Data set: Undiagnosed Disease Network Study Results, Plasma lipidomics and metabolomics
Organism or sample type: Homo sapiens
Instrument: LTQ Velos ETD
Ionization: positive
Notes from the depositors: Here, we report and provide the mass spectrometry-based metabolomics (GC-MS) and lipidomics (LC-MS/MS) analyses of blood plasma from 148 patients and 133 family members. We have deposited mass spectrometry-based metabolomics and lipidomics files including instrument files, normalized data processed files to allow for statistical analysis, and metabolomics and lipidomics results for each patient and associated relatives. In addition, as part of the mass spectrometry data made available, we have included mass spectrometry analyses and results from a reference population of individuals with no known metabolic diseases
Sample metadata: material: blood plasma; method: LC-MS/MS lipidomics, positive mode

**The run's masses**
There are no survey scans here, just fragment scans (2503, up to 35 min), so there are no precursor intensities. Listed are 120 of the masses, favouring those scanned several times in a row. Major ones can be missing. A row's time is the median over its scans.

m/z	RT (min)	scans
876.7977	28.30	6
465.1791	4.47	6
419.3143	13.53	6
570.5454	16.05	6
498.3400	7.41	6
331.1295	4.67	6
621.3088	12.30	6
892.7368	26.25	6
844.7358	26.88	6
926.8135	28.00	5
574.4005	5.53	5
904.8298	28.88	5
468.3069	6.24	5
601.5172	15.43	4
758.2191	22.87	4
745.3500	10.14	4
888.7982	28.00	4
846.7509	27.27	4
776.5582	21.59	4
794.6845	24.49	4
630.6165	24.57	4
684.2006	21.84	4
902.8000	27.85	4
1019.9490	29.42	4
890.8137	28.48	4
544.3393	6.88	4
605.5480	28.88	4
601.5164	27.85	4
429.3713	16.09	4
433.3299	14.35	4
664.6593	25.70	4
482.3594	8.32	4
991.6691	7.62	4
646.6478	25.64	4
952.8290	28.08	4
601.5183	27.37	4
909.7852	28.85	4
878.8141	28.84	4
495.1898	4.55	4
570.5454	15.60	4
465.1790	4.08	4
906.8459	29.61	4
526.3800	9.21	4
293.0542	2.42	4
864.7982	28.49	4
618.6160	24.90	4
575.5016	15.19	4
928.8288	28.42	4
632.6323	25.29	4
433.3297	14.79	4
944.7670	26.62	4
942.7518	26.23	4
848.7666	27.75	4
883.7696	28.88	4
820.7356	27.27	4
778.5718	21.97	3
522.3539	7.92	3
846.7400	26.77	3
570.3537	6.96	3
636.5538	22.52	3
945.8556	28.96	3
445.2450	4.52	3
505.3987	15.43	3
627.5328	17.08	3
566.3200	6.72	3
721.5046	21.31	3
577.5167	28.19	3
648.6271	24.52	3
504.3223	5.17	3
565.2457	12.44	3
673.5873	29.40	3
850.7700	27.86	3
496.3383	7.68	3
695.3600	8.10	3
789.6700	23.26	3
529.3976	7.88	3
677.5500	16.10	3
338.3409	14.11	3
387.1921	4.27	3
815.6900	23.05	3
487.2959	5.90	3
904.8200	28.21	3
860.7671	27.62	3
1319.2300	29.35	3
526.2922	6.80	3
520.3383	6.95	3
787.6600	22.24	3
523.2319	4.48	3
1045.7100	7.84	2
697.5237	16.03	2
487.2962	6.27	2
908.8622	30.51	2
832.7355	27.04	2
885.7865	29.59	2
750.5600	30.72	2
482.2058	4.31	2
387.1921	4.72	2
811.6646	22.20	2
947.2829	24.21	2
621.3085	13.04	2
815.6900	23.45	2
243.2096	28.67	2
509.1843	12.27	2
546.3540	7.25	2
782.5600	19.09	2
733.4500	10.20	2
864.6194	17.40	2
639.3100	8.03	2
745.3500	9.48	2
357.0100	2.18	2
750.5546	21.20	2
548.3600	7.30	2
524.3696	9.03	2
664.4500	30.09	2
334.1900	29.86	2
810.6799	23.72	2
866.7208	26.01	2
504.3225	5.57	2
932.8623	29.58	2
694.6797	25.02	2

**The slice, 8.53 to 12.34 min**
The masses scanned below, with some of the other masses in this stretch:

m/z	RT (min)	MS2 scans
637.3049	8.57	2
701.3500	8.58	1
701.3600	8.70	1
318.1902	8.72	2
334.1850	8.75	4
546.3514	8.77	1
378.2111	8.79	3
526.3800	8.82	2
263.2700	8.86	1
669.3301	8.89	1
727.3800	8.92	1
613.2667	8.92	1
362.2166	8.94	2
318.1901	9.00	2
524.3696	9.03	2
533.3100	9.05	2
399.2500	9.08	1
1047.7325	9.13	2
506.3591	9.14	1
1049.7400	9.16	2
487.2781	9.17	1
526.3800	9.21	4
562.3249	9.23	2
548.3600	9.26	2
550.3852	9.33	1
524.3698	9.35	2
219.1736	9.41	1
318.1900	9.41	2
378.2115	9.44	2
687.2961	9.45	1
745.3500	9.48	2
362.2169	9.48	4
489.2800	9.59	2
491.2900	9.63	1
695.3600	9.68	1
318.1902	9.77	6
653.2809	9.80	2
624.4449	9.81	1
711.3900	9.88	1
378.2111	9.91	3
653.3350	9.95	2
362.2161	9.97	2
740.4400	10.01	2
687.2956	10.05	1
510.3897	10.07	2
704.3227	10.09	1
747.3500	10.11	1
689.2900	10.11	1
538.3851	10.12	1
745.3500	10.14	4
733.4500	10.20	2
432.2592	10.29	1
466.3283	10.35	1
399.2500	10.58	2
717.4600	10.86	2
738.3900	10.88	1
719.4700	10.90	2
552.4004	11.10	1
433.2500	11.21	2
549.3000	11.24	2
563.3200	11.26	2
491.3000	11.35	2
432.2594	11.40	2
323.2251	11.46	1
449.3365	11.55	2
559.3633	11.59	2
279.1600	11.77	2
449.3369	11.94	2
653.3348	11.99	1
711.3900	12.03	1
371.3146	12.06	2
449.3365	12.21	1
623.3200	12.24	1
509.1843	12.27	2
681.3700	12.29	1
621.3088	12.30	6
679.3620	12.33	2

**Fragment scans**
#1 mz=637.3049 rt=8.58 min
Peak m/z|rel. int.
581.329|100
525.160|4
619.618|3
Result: Tentative composition C33H51O8P2+. This scan alone may not settle the call.

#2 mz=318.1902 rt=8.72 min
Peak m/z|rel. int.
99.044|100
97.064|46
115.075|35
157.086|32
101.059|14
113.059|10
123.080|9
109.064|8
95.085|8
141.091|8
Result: Likely formula C15H24O6 ([M+NH4]+, ion C15H28NO6+). (p = 0.88).
Assigned peaks: 157.086 = C8H13O3+; 141.091 = C8H13O2+; 123.080 = C8H11O+; 115.075 = C6H11O2+; 113.059 = C6H9O2+; 109.064 = C7H9O+; 101.059 = C5H9O2+; 99.044 = C5H7O2+; 97.064 = C6H9O+; 95.085 = C7H11+
Possible structures for C15H24O6 [M+NH4]+ (probability): CC=COC1C(C2COC(C)(C)O2)OC2OC(C)(C)OC21: 0.11; something else: 0.89

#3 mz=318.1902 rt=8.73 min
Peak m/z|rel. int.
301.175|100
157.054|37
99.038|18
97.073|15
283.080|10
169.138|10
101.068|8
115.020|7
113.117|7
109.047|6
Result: Ion formula C15H28NO6+; adduct and structure open. This scan alone may not settle the call. Much of the strong signal is not assigned to this ion.

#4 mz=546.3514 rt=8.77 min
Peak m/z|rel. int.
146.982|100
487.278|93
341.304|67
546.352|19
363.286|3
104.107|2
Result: Probably LPC 18:0, C26H54NO7P, as [M+Na]+. (p = 0.74).
Assigned peaks: 546.352 = C26H54NNaO7P+ (precursor); 487.278 = C23H45NaO7P+ (loss of C3H9N); 341.304 = C21H41O3+; 146.982 = C2H5NaO4P+

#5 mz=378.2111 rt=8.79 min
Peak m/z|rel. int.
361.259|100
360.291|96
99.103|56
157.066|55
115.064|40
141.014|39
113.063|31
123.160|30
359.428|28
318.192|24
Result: Losses from the precursor: C2H4O2 to 318.192.

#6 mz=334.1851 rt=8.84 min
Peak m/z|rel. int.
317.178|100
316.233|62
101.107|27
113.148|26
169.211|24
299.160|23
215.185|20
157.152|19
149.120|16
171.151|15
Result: Ion formula C15H28NO7+; adduct and structure open. This scan alone may not settle the call. Much of the strong signal is not assigned to this ion.

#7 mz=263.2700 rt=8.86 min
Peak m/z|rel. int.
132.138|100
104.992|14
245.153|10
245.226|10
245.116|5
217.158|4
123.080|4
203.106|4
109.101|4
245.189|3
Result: Tentative composition C14H35N2O2+. (p = 0.74).
Assigned peaks: 132.138 = C7H18NO+

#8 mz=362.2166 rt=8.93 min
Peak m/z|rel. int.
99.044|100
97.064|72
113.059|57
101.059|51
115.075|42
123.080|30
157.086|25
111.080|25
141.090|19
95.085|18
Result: Likely formula C17H28O7 ([M+NH4]+, ion C17H32NO7+). (p = 0.80).
Assigned peaks: 157.086 = C8H13O3+; 141.090 = C8H13O2+; 123.080 = C8H11O+; 115.075 = C6H11O2+; 113.059 = C6H9O2+; 111.080 = C7H11O+; 101.059 = C5H9O2+; 99.044 = C5H7O2+; 97.064 = C6H9O+; 95.085 = C7H11+

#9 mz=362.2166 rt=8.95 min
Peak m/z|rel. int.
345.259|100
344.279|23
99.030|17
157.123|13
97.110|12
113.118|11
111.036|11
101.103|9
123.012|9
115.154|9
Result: Ion formula C17H32NO7+; adduct and structure open. This scan alone may not settle the call.

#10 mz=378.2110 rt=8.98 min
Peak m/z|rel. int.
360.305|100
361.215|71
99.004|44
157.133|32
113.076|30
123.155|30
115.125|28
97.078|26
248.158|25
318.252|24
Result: Small ions: 157.133 C8H17N2O+.

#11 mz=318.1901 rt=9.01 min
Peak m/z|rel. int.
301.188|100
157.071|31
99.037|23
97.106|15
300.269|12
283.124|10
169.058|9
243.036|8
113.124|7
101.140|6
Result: Ion formula C15H28NO6+; adduct and structure open. This scan alone may not settle the call. (p = 0.97)

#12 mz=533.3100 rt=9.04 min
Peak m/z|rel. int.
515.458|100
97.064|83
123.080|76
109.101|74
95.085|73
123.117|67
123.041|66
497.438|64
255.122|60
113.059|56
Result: Tentative composition C30H45O8+. This scan alone may not settle the call. (p = 0.77).
Assigned peaks: 255.122 = C13H19O5+; 123.117 = C9H15+; 123.080 = C8H11O+; 113.059 = C6H9O2+; 109.101 = C8H13+; 97.064 = C6H9O+; 95.085 = C7H11+

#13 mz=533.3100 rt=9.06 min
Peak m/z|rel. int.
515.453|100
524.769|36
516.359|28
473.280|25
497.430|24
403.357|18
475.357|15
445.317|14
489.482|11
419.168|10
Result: Tentative composition C30H45O8+. This scan alone may not settle the call. Much of the strong signal is not assigned to this ion.

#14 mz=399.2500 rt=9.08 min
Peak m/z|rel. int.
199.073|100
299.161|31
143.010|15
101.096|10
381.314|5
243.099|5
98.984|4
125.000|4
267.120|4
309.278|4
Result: Formula C18H39O7P, ion [M+H]+. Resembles Tri(butoxyethyl)phosphate (CCCCOCCOP(=O)(OCCOCCCC)OCCOCCCC) but not peak for peak; possibly an isomer. Class: Organic acids and derivatives > Organic phosphoric acids and derivatives.
Assigned peaks: 299.161 = C12H28O6P+; 243.099 = C8H20O6P+; 199.073 = C6H16O5P+; 143.010 = C2H8O5P+; 125.000 = C2H6O4P+; 101.096 = C6H13O+; 98.984 = H4O4P+

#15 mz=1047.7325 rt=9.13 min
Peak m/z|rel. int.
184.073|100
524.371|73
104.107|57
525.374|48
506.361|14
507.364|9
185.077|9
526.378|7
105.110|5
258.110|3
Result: Ion formula C52H109N2O14P2+; adduct and structure open. (p = 0.99). Likely class: Glycerophospholipids.
Assigned peaks: 507.364 = C25H51N2O8+; 184.073 = C5H15NO4P+; 104.107 = C5H14NO+

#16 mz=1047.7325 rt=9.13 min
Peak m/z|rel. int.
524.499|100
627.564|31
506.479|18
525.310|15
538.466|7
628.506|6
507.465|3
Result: Ion formula C52H109N2O14P2+; adduct and structure open. This scan alone may not settle the call. Much of the strong signal is not assigned to this ion.

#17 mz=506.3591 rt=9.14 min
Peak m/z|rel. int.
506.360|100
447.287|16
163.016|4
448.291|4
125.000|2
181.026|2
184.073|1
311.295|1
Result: LPC O-18:2, C26H52NO6P, [M+H]+ (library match). Class: ether lysophosphatidylcholine.
Assigned peaks: 506.360 = C26H53NO6P+ (precursor); 447.287 = C23H44O6P+ (loss of C3H9N); 184.073 = C5H15NO4P+; 181.026 = C5H10O5P+; 163.016 = C5H8O4P+; 125.000 = C2H6O4P+

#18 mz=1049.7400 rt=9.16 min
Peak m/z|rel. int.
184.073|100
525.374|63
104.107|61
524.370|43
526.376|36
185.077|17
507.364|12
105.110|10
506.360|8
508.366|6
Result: Tentative composition C52H109N2O14P2+. The selected precursor is its M+2 isotope peak. (p = 0.86)

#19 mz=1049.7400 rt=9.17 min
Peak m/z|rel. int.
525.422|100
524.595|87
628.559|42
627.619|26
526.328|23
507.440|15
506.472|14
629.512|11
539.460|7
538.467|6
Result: Tentative composition C52H109N2O14P2+. The selected precursor is its M+2 isotope peak.

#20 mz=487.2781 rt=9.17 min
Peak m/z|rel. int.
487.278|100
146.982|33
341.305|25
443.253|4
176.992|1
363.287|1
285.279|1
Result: Likely formula C23H45O7P ([M+Na]+, ion C23H45NaO7P+). (p = 0.90). Likely class: Glycerophospholipids.
Assigned peaks: 487.278 = C23H45NaO7P+ (precursor); 443.253 = C21H41NaO6P+ (loss of C2H4O); 341.305 = C21H41O3+; 146.982 = C2H5NaO4P+
Possible structures for C23H45O7P [M+Na]+ (probability): CCCCCCCCCCCCCCCCCC(=O)OCC(O)COP1(=O)OCCO1 (in silico): 0.19; something else: 0.81

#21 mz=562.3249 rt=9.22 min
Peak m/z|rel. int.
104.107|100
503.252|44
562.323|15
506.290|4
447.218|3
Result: A weak lead: LPC 18:0, C26H54NO7P, [M+K]+. (p = 0.69).
Assigned peaks: 562.323 = C26H54KNO7P+ (precursor); 503.252 = C23H45KO7P+ (loss of C3H9N); 104.107 = C5H14NO+

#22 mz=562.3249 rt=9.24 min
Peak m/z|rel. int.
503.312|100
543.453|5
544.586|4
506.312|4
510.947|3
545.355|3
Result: A weak lead: LPC 18:0, C26H54NO7P, [M+K]+. This scan alone may not settle the call. (p = 0.53)

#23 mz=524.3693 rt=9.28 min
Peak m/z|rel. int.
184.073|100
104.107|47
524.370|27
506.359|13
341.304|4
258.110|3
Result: lysophosphatidylcholine; LPC 18:0; C26H54NO7P; [M+H]+. The spectrum gives chain length, not branching or attachment site.
Assigned peaks: 524.370 = C26H55NO7P+ (precursor); 506.359 = C26H53NO6P+ (loss of H2O); 184.073 = C5H15NO4P+; 104.107 = C5H14NO+

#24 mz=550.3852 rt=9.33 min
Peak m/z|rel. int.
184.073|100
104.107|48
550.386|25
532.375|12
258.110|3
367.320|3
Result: lysophosphatidylcholine; LPC 20:1; C28H56NO7P; [M+H]+.
Assigned peaks: 550.386 = C28H57NO7P+ (precursor); 532.375 = C28H55NO6P+ (loss of H2O); 184.073 = C5H15NO4P+; 104.107 = C5H14NO+

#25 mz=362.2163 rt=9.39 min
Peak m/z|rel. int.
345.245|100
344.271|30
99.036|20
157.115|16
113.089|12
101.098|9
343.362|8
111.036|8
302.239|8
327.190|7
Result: Ion formula C17H32NO7+; adduct and structure open. This scan alone may not settle the call.

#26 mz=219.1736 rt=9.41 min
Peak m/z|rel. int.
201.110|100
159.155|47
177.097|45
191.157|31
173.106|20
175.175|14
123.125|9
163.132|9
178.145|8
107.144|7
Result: Tentative composition C15H23O+. This scan alone may not settle the call. Much of the strong signal is not assigned to this ion.

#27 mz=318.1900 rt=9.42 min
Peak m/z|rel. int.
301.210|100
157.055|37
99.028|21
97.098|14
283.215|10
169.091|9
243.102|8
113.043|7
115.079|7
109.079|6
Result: Ion formula C15H28NO6+; adduct and structure open. This scan alone may not settle the call. Much of the strong signal is not assigned to this ion.

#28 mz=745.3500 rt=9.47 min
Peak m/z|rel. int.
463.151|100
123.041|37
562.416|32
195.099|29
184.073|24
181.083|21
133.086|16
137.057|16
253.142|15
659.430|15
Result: Small ions: 133.086 C6H13O3+. Often a marker: 133.086 (polyethylene glycol unit); isomers are possible.

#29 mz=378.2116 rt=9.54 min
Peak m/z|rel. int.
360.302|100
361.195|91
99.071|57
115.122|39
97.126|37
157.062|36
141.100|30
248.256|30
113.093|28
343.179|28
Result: Small ions: 115.122 C6H15N2+.

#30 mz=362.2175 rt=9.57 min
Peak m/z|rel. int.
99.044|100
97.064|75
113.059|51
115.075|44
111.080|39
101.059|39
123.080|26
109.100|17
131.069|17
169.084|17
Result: Likely formula C17H28O7 ([M+NH4]+, ion C17H32NO7+). (p = 0.78).
Assigned peaks: 131.069 = C6H11O3+; 123.080 = C8H11O+; 115.075 = C6H11O2+; 113.059 = C6H9O2+; 111.080 = C7H11O+; 101.059 = C5H9O2+; 99.044 = C5H7O2+; 97.064 = C6H9O+

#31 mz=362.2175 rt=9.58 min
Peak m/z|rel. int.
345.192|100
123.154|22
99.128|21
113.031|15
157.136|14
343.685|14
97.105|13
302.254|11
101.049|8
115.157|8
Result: Tentative composition C18H28N5O3+.

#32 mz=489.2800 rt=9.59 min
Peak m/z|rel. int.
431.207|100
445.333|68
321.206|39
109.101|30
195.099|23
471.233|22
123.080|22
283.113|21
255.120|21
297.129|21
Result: Tentative composition C26H42NaO7+. This scan alone may not settle the call.

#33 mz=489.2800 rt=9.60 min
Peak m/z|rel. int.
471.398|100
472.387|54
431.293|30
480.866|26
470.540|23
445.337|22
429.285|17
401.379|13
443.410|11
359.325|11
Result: Tentative composition C26H42NaO7+. This scan alone may not settle the call.

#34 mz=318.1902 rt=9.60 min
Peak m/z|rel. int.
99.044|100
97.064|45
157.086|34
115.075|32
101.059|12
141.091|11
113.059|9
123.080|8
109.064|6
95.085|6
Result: Likely formula C15H24O6 ([M+NH4]+, ion C15H28NO6+). (p = 0.87).
Assigned peaks: 157.086 = C8H13O3+; 141.091 = C8H13O2+; 123.080 = C8H11O+; 115.075 = C6H11O2+; 113.059 = C6H9O2+; 109.064 = C7H9O+; 101.059 = C5H9O2+; 99.044 = C5H7O2+; 97.064 = C6H9O+; 95.085 = C7H11+
Possible structures for C15H24O6 [M+NH4]+ (probability): CC=COC1C(C2COC(C)(C)O2)OC2OC(C)(C)OC21: 0.11; something else: 0.89

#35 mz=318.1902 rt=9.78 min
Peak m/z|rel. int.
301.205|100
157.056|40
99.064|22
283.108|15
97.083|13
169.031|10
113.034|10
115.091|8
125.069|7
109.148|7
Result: Ion formula C15H28NO6+; adduct and structure open. This scan alone may not settle the call. Much of the strong signal is not assigned to this ion.

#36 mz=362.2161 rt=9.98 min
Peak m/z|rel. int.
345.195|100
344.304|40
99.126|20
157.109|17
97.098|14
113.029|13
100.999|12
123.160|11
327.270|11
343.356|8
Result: Ion formula C17H32NO7+; adduct and structure open. This scan alone may not settle the call.

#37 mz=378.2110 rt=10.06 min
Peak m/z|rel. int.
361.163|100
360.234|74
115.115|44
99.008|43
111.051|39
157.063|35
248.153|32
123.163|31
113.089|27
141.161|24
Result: Tentative composition C17H32NO8+. This scan alone may not settle the call. Much of the strong signal is not assigned to this ion.

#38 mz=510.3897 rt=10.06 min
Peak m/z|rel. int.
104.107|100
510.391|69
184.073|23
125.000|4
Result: Probably LPC O-18:0, C26H56NO6P, as [M+H]+. (p = 0.76).
Assigned peaks: 510.391 = C26H57NO6P+ (precursor); 184.073 = C5H15NO4P+; 125.000 = C2H6O4P+; 104.107 = C5H14NO+

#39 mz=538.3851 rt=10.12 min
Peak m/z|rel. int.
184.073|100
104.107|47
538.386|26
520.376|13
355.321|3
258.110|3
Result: LPC 19:0, C27H56NO7P, [M+H]+; lysophosphatidylcholine by its class-specific fragments.
Assigned peaks: 538.386 = C27H57NO7P+ (precursor); 520.376 = C27H55NO6P+ (loss of H2O); 184.073 = C5H15NO4P+; 104.107 = C5H14NO+

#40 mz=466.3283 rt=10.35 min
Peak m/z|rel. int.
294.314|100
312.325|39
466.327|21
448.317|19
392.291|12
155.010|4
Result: Likely formula C23H48NO6P ([M+H]+, ion C23H49NO6P+). (p = 0.98). Likely class: Glycerophospholipids.
Assigned peaks: 466.327 = C23H49NO6P+ (precursor); 448.317 = C23H47NO5P+ (loss of H2O); 392.291 = C20H43NO4P+ (loss of C3H6O2); 312.325 = C20H42NO+; 294.314 = C20H40N+

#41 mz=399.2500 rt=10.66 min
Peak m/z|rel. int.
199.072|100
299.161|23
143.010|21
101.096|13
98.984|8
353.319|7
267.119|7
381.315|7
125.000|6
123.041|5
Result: Tentative: Tri(butoxyethyl)phosphate (C18H39O7P, [M+H]+), CCCCOCCOP(=O)(OCCOCCCC)OCCOCCCC, or a close isomer. Compound class: Organic acids and derivatives > Organic phosphoric acids and derivatives.
Assigned peaks: 299.161 = C12H28O6P+; 199.072 = C6H16O5P+; 143.010 = C2H8O5P+; 125.000 = C2H6O4P+; 101.096 = C6H13O+; 98.984 = H4O4P+

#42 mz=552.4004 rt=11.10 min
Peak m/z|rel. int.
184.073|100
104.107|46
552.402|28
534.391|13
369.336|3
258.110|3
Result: Level 3: LPC 20:0 | C28H58NO7P | [M+H]+. Branching and the place of the chain on the backbone are not determined.
Assigned peaks: 552.402 = C28H59NO7P+ (precursor); 534.391 = C28H57NO6P+ (loss of H2O); 184.073 = C5H15NO4P+; 104.107 = C5H14NO+

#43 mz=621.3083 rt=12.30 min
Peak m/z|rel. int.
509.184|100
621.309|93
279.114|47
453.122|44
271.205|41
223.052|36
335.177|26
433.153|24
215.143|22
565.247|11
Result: Likely formula C33H50O7P2 ([M+H]+, ion C33H51O7P2+). (p = 0.96). Likely class: Benzene and substituted derivatives.
Assigned peaks: 621.309 = C33H51O7P2+ (precursor); 565.247 = C29H43O7P2+ (loss of C4H8); 509.184 = C25H35O7P2+; 453.122 = C21H27O7P2+; 433.153 = C19H31O7P2+; 335.177 = C19H28O3P+; 279.114 = C15H20O3P+; 271.205 = C19H27O+; 223.052 = C11H12O3P+; 215.143 = C15H19O+

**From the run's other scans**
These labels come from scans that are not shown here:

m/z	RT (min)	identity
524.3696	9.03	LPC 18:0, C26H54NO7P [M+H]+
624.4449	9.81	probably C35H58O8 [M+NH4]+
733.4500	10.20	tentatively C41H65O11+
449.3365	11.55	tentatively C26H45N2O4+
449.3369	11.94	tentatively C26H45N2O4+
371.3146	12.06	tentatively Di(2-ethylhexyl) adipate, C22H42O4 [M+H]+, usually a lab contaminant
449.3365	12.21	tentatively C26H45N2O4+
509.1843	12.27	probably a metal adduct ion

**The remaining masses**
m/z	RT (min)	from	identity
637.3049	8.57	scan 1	tentatively C33H51O8P2+
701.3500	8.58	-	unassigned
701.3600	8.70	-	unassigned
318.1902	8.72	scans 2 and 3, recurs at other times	probably C15H24O6 [M+NH4]+ (perhaps background, or a peak's tail)
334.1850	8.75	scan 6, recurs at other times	probably C15H28NO7+ (the spectrum may be mixed) (perhaps background, or a peak's tail)
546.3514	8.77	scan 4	likely LPC 18:0, C26H54NO7P [M+Na]+
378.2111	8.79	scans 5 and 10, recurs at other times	unassigned (perhaps background, or a peak's tail)
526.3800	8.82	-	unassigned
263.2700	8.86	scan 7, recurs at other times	tentatively C14H35N2O2+ (perhaps background, or a peak's tail)
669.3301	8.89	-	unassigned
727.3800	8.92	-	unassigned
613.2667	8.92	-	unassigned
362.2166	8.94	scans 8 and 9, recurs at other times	probably C17H28O7 [M+NH4]+ (perhaps background, or a peak's tail)
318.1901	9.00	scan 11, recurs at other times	probably C15H28NO6+ (perhaps background, or a peak's tail)
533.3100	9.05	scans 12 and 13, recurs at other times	tentatively C30H45O8+ (perhaps background, or a peak's tail)
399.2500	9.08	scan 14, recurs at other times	tentatively Tri(butoxyethyl)phosphate or an isomer, C18H39O7P [M+H]+, usually a lab contaminant (perhaps background, or a peak's tail)
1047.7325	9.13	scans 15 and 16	C52H109N2O14P2+
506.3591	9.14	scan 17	putatively LPC O-18:2, C26H52NO6P [M+H]+
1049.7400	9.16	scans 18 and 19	perhaps an isotope peak of C52H109N2O14P2+
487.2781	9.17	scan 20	probably C23H45O7P [M+Na]+
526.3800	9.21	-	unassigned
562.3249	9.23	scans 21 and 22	tentatively LPC 18:0, C26H54NO7P [M+K]+
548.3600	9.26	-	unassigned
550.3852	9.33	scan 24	LPC 20:1, C28H56NO7P [M+H]+
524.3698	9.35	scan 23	LPC 18:0, C26H54NO7P [M+H]+
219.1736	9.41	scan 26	tentatively C15H23O+ (the spectrum may be mixed)
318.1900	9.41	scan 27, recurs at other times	probably C15H28NO6+ (the spectrum may be mixed) (perhaps background, or a peak's tail)
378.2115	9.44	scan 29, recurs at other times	unassigned (perhaps background, or a peak's tail)
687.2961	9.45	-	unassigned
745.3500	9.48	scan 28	unassigned
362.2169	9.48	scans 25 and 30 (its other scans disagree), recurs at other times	probably C17H28O7 [M+NH4]+ (perhaps background, or a peak's tail)
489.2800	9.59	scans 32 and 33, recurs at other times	tentatively C26H42NaO7+ (perhaps background, or a peak's tail)
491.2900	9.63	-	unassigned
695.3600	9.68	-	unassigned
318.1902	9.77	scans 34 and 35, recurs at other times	probably C15H24O6 [M+NH4]+ (perhaps background, or a peak's tail)
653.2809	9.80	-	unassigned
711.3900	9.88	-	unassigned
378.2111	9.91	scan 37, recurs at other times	tentatively C17H32NO8+ (the spectrum may be mixed) (perhaps background, or a peak's tail)
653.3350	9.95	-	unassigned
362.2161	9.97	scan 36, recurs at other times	probably C17H32NO7+ (perhaps background, or a peak's tail)
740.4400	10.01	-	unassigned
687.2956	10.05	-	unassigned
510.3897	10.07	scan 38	likely LPC O-18:0, C26H56NO6P [M+H]+
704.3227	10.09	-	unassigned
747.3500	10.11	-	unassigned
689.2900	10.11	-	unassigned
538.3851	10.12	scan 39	LPC 19:0, C27H56NO7P [M+H]+
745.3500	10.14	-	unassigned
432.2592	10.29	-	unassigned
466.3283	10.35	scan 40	probably C23H48NO6P [M+H]+
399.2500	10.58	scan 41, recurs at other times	tentatively Tri(butoxyethyl)phosphate or an isomer, C18H39O7P [M+H]+, usually a lab contaminant (perhaps background, or a peak's tail)
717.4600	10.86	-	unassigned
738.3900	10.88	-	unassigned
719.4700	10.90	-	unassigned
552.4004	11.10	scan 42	LPC 20:0, C28H58NO7P [M+H]+
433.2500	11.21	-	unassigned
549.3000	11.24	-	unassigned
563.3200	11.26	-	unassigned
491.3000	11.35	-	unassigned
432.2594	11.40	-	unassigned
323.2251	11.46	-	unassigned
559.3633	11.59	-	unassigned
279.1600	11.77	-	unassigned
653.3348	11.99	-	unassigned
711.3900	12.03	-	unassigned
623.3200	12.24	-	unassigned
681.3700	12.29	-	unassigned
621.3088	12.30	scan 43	probably C33H50O7P2 [M+H]+
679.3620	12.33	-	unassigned